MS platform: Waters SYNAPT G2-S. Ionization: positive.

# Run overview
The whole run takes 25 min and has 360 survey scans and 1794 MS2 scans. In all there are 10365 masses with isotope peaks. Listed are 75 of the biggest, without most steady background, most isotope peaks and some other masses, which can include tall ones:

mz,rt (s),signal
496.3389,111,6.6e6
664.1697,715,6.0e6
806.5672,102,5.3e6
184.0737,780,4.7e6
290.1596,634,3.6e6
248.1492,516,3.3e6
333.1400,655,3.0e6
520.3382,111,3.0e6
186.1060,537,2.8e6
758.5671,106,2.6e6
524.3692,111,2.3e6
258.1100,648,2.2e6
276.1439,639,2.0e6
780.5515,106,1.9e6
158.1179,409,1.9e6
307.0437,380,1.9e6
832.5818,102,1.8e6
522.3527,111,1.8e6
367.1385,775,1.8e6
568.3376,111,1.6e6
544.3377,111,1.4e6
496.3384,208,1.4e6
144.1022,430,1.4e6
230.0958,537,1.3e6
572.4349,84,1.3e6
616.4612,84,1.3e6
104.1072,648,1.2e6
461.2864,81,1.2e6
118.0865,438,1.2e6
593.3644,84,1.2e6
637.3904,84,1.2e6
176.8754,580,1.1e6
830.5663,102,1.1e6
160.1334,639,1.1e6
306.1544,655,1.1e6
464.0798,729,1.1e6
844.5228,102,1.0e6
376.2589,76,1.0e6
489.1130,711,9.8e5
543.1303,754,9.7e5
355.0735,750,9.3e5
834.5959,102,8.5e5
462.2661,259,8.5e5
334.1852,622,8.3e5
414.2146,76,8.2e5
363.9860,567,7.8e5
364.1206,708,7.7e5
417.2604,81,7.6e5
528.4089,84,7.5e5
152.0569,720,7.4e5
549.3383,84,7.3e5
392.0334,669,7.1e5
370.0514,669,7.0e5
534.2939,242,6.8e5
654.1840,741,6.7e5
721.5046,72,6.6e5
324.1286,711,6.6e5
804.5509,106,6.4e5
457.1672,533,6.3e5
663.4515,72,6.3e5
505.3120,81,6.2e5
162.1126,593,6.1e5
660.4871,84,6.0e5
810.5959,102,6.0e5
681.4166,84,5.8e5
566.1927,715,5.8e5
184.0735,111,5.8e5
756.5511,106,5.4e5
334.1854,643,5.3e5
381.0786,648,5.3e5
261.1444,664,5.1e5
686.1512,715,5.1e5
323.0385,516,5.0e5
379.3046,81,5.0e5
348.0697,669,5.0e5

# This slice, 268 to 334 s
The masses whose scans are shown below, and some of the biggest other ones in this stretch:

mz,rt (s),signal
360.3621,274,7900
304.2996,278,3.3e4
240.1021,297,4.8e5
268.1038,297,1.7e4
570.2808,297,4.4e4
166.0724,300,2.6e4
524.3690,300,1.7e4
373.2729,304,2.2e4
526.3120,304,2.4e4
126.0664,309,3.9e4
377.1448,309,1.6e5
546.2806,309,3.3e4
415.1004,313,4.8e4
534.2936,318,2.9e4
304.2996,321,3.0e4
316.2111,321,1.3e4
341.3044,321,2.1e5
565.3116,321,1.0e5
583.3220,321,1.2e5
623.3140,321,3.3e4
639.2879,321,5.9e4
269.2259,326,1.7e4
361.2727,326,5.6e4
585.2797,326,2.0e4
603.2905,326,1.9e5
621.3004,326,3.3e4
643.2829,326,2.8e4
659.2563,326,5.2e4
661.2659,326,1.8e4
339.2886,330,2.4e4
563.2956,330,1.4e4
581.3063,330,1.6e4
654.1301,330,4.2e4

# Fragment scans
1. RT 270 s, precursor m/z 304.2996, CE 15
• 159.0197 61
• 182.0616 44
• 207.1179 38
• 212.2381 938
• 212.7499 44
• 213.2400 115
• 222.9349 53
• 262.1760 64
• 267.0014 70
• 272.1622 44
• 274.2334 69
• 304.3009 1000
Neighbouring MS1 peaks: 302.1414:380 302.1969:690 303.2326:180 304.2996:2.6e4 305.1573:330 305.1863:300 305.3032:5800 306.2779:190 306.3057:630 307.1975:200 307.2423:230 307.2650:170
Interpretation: Tentatively Benzododecinium, CCCCCCCCCCCC[N+](C)(C)Cc1ccccc1 or a related isomer (C21H38N, [M]+). (p = 0.58). Likely class: Benzene and substituted derivatives.
Peaks:
- 212.2381 = C14H30N+ (loss of C7H8)
- 304.3009 = C21H38N+ (precursor)

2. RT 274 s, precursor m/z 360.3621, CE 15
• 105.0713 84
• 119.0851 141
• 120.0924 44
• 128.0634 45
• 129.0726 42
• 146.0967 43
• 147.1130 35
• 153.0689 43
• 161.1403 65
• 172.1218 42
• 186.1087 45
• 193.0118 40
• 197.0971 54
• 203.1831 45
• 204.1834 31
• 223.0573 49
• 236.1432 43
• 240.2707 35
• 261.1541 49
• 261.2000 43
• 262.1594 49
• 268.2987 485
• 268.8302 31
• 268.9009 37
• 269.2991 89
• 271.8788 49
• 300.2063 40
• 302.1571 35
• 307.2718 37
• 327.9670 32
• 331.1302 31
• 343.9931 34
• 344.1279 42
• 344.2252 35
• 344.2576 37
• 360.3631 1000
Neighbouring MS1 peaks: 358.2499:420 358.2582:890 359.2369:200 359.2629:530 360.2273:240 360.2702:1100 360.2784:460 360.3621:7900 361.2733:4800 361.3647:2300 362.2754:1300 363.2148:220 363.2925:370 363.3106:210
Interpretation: Tentatively Cetalkonium, CCCCCCCCCCCCCCCC[N+](C)(C)Cc1ccccc1 or a related isomer (C25H46N, [M]+). (p = 0.58). Likely class: Benzene and substituted derivatives.
Peaks:
- 119.0851 = C9H11+
- 268.2987 = C18H38N+ (loss of C7H8)
- 360.3631 = C25H46N+ (precursor)

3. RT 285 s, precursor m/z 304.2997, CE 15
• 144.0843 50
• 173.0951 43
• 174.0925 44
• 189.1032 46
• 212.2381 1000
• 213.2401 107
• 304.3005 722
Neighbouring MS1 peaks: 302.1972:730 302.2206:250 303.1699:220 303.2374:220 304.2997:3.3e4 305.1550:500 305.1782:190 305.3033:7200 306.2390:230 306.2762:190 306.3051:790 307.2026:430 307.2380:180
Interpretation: Tentatively Benzododecinium, CCCCCCCCCCCC[N+](C)(C)Cc1ccccc1 or a related isomer (C21H38N, [M]+). (p = 0.58). Likely class: Benzene and substituted derivatives.
Peaks:
- 212.2381 = C14H30N+ (loss of C7H8)
- 304.3005 = C21H38N+ (precursor)

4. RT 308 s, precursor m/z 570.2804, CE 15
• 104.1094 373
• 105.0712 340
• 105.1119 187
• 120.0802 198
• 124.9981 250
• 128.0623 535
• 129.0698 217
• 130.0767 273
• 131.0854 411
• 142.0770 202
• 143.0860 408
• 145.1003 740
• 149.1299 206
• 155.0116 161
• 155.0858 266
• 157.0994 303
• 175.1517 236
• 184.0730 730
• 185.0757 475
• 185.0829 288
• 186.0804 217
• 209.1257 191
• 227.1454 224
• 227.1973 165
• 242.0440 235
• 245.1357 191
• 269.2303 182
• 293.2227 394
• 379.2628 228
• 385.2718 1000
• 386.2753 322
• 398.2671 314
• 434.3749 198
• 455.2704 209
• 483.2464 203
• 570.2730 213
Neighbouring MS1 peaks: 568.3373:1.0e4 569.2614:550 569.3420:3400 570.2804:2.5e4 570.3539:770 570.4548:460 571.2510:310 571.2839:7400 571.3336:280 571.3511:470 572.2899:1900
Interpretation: The ion is C28H45NO9P+. (p = 0.98). Likely class: Glycerophospholipids. A better scan would help confirm this.
Peaks:
- 120.0802 = C8H10N+
- 129.0698 = C10H9+
- 131.0854 = C10H11+
- 142.0770 = C11H10+•
- 143.0860 = C11H11+
- 145.1003 = C11H13+
- 155.0116 = C3H8O5P+
- 155.0858 = C12H11+
- 184.0730 = C5H15NO4P+
- 185.0829 = C12H11NO+•
- 293.2227 = C15H34O3P+
- 455.2704 = C27H37NO5+•

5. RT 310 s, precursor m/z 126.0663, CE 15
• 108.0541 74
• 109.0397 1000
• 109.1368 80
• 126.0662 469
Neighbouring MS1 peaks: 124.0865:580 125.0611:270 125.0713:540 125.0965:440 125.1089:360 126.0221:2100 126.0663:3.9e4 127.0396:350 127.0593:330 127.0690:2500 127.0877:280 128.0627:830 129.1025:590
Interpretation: Ion C5H8N3O+, likely [M+H]+ of C5H7N3O; structure open. (p = 0.74).
Structure candidates for C5H7N3O [M+H]+, most likely first:
- 2-methoxypyrimidin-4-amine, COc1nccc(N)n1, p=47%
- 5-methylcytosine, Cc1cnc(=O)[nH]c1N, p=15%
- something else, p=38%
Peaks:
- 109.0397 = C5H5N2O+ (loss of NH3)
- 126.0662 = C5H8N3O+ (precursor)

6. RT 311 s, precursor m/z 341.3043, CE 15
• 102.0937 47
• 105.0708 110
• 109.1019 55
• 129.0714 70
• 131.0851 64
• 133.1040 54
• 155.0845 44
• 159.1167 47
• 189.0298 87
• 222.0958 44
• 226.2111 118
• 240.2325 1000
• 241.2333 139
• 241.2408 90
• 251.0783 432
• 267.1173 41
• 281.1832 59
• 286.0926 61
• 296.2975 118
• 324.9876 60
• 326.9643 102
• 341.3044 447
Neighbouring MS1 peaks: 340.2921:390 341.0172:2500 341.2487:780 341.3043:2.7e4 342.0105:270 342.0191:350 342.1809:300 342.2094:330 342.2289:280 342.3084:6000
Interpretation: Low-mass fragments fit 131.0851 C10H11+, 109.1019 C8H13+, 105.0708 C8H9+. No formula scored well. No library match.

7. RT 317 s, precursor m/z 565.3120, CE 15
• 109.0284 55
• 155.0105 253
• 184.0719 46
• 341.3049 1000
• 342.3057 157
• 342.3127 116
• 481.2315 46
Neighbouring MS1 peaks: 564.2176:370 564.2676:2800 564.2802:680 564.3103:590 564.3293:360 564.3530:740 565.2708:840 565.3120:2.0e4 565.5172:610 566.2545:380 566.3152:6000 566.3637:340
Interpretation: A weak lead: LPI 18:0, C27H53O12P, [M+H-2H2O]+. (p = 0.56).
Peaks:
- 109.0284 = C6H5O2+
- 155.0105 = C3H8O5P+
- 341.3049 = C21H41O3+

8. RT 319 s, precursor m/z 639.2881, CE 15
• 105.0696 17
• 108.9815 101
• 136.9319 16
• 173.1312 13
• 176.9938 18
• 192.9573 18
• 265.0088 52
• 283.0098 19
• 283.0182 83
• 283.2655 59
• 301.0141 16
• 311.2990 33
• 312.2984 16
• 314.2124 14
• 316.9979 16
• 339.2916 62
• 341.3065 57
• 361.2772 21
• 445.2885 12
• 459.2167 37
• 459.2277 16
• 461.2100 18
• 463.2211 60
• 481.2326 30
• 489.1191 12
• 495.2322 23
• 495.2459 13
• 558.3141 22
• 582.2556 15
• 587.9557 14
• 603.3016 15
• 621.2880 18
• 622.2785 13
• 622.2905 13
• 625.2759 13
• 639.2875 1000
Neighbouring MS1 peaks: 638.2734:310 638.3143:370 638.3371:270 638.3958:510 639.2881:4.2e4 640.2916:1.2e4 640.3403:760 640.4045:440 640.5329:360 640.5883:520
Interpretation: Mass differences fit C6H12O6 to 459.2277. Low-mass fragments fit 105.0696 C8H9+. No formula scored well. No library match.

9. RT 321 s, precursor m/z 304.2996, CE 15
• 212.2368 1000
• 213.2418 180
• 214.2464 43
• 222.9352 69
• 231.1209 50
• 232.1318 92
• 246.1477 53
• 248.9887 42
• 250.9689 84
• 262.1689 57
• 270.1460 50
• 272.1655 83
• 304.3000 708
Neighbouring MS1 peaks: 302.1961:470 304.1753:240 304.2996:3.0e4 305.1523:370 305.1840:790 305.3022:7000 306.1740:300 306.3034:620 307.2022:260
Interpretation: Tentatively Benzododecinium, CCCCCCCCCCCC[N+](C)(C)Cc1ccccc1 or a related isomer (C21H38N, [M]+). (p = 0.56).
Structure candidates for C21H38N [M]+, most likely first:
- Benzododecinium, CCCCCCCCCCCC[N+](C)(C)Cc1ccccc1, p=35%
- something else, p=65%
Peaks:
- 212.2368 = C14H30N+ (loss of C7H8)
- 304.3000 = C21H38N+ (precursor)

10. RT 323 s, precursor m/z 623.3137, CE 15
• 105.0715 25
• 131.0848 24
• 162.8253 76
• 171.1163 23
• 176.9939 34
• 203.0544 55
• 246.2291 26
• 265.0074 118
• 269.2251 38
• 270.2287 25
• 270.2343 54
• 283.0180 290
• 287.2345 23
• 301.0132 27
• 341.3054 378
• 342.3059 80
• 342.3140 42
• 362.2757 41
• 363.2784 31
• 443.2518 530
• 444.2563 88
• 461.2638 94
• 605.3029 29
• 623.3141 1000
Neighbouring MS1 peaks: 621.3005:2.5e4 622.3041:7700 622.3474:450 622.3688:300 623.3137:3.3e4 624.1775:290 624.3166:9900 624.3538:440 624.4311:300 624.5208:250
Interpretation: Probably LPI 18:0, C27H53O12P, as [M+Na]+. (p = 0.86).
Peaks:
- 131.0848 = C10H11+
- 171.1163 = C13H15+
- 203.0544 = C8H11O6+
- 265.0074 = C6H11NaO8P+
- 270.2343 = C20H30+•
- 283.0180 = C6H13NaO9P+
- 287.2345 = C18H32NaO+
- 341.3054 = C21H41O3+
- 443.2518 = C21H41NaO6P+
- 461.2638 = C21H43NaO7P+
- 605.3029 = C27H51NaO11P+ (loss of H2O)
- 623.3141 = C27H53NaO12P+ (precursor)

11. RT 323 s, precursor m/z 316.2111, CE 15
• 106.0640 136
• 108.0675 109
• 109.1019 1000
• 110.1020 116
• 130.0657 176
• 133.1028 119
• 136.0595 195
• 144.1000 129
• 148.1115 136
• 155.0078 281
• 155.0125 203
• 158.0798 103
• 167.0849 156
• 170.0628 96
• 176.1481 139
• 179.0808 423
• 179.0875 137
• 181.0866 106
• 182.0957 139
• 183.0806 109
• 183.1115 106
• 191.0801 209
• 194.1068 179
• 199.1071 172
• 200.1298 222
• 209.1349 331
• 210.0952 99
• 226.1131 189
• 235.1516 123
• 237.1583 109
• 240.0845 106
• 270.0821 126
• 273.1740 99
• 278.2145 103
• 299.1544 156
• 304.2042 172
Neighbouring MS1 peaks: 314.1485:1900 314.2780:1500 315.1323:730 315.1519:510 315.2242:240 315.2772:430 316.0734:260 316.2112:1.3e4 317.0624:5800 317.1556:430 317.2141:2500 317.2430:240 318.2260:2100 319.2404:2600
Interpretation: The ion is C16H30NO5+. A better scan would help confirm this. Some main peaks are unassigned, so the spectrum may be mixed.

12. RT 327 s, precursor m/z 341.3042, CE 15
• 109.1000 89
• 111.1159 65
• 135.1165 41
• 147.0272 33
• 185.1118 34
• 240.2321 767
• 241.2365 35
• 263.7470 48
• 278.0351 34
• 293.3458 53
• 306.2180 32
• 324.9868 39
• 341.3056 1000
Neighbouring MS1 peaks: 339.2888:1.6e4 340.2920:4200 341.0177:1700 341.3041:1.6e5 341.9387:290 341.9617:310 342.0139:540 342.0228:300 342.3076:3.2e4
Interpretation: Tentative composition C21H41O3+. May be an in-source fragment.

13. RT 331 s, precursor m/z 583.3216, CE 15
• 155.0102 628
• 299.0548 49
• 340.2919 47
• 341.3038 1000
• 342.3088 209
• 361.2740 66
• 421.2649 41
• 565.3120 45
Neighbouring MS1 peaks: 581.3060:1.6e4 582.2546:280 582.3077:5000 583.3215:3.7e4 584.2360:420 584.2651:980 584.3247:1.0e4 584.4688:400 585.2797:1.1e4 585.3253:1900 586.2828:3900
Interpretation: This mass peaks at the same time as that of scan 7, and together they fit one molecule, C27H53O12P, as [M+H-2H2O]+ there and [M+H-H2O]+ here. A weak lead: LPI 18:0, C27H53O12P, [M+H-H2O]+. (p = 0.63).
Peaks:
- 155.0102 = C3H8O5P+
- 341.3038 = C21H41O3+
- 565.3120 = C27H50O10P+ (loss of H2O)

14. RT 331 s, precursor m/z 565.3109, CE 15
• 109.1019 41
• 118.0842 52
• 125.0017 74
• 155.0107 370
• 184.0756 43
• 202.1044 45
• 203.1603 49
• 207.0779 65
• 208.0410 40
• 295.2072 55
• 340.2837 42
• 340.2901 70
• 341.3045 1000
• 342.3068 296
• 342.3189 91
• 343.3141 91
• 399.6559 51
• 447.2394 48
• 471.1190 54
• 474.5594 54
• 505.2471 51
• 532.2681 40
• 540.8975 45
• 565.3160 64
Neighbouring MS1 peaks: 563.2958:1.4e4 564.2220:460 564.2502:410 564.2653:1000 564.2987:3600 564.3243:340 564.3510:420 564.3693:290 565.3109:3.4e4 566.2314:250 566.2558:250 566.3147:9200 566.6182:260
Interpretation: A weak lead: LPI 18:0, C27H53O12P, [M+H-2H2O]+. (p = 0.53).
Peaks:
- 109.1019 = C8H13+
- 155.0107 = C3H8O5P+
- 207.0779 = C8H16O4P+
- 295.2072 = C21H27O+
- 341.3045 = C21H41O3+
- 447.2394 = C25H35O7+
- 565.3160 = C27H50O10P+ (precursor)

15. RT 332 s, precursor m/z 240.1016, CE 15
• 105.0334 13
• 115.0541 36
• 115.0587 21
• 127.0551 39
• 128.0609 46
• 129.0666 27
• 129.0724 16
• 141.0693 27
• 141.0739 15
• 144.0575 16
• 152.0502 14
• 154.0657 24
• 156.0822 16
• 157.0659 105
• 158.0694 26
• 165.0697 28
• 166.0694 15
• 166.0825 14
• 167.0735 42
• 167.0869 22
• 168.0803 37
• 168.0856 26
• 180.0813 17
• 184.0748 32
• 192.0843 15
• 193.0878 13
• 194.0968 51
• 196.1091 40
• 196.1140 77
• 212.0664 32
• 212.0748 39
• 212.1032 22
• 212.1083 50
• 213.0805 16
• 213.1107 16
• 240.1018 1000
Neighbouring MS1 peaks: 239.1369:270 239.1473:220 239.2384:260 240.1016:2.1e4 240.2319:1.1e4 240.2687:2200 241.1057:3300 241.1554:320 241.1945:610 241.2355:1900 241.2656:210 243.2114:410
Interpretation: Mass differences fit CO to 212.1083, CH2O2 to 194.0968, C2H4O2 to 180.0813, C2H5NO2 to 165.0697. Low-mass fragments fit 167.0869 C13H11+, 127.0551 C10H7+, 115.0541 C9H7+. No formula scored well. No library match.

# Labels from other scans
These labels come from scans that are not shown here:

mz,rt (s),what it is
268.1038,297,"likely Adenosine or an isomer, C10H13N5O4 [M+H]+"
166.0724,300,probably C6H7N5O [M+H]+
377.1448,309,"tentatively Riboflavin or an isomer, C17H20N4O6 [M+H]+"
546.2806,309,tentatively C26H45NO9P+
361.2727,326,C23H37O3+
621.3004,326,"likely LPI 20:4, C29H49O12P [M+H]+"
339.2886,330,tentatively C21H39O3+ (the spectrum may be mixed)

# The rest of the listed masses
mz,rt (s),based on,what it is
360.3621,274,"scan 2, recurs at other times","tentatively Cetalkonium or an isomer, C25H46N [M]+, usually a lab contaminant (perhaps background, or a peak's tail)"
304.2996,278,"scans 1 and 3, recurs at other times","tentatively Benzododecinium or an isomer, C21H38N [M]+, usually a lab contaminant (perhaps background, or a peak's tail)"
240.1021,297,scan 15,not assigned
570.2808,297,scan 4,probably C28H45NO9P+
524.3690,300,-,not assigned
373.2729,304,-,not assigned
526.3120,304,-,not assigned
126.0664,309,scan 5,probably C5H7N3O [M+H]+
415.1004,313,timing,probably [M+K]+ of the molecule that gives 377.1448 (tentatively Riboflavin or an isomer)
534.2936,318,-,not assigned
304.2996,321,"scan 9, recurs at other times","tentatively Benzododecinium or an isomer, C21H38N [M]+, usually a lab contaminant (perhaps background, or a peak's tail)"
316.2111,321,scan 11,probably C16H30NO5+ (the spectrum may be mixed)
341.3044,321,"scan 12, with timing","C21H41O3+, probably an in-source fragment of the molecule that gives 583.3220 (tentatively LPI 18:0)"
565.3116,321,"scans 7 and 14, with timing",probably [M+H-2H2O]+ of the molecule that gives 583.3220 (tentatively LPI 18:0)
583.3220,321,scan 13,"tentatively LPI 18:0, C27H53O12P [M+H-H2O]+"
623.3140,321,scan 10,"likely LPI 18:0, C27H53O12P [M+Na]+"
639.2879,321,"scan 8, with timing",probably [M+K]+ of the molecule that gives 623.3140 (likely LPI 18:0)
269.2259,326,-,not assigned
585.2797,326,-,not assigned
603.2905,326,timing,probably [M+H-H2O]+ of the molecule that gives 621.3004 (likely LPI 20:4)
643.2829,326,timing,probably [M+Na]+ of the molecule that gives 621.3004 (likely LPI 20:4)
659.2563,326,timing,probably [M+K]+ of the molecule that gives 621.3004 (likely LPI 20:4)
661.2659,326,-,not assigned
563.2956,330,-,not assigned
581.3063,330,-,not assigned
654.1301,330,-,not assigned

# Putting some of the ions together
- At 309 s, 2 masses probably come from one molecule, tentatively Riboflavin or an isomer (C17H20N4O6): 377.1448 [M+H]+ and 415.1004 [M+K]+.
- At 321 s, 2 masses probably come from one molecule, likely LPI 18:0 (C27H53O12P): 623.3140 [M+Na]+ and 639.2879 [M+K]+.
- At 321 s, 3 masses probably come from one molecule, tentatively LPI 18:0 (C27H53O12P): 583.3220 [M+H-H2O]+, 565.3116 [M+H-2H2O]+ and 341.3044 fragment.
- At 326 s, 4 masses probably come from one molecule, likely LPI 20:4 (C29H49O12P): 621.3004 [M+H]+, 643.2829 [M+Na]+, 659.2563 [M+K]+ and 603.2905 [M+H-H2O]+.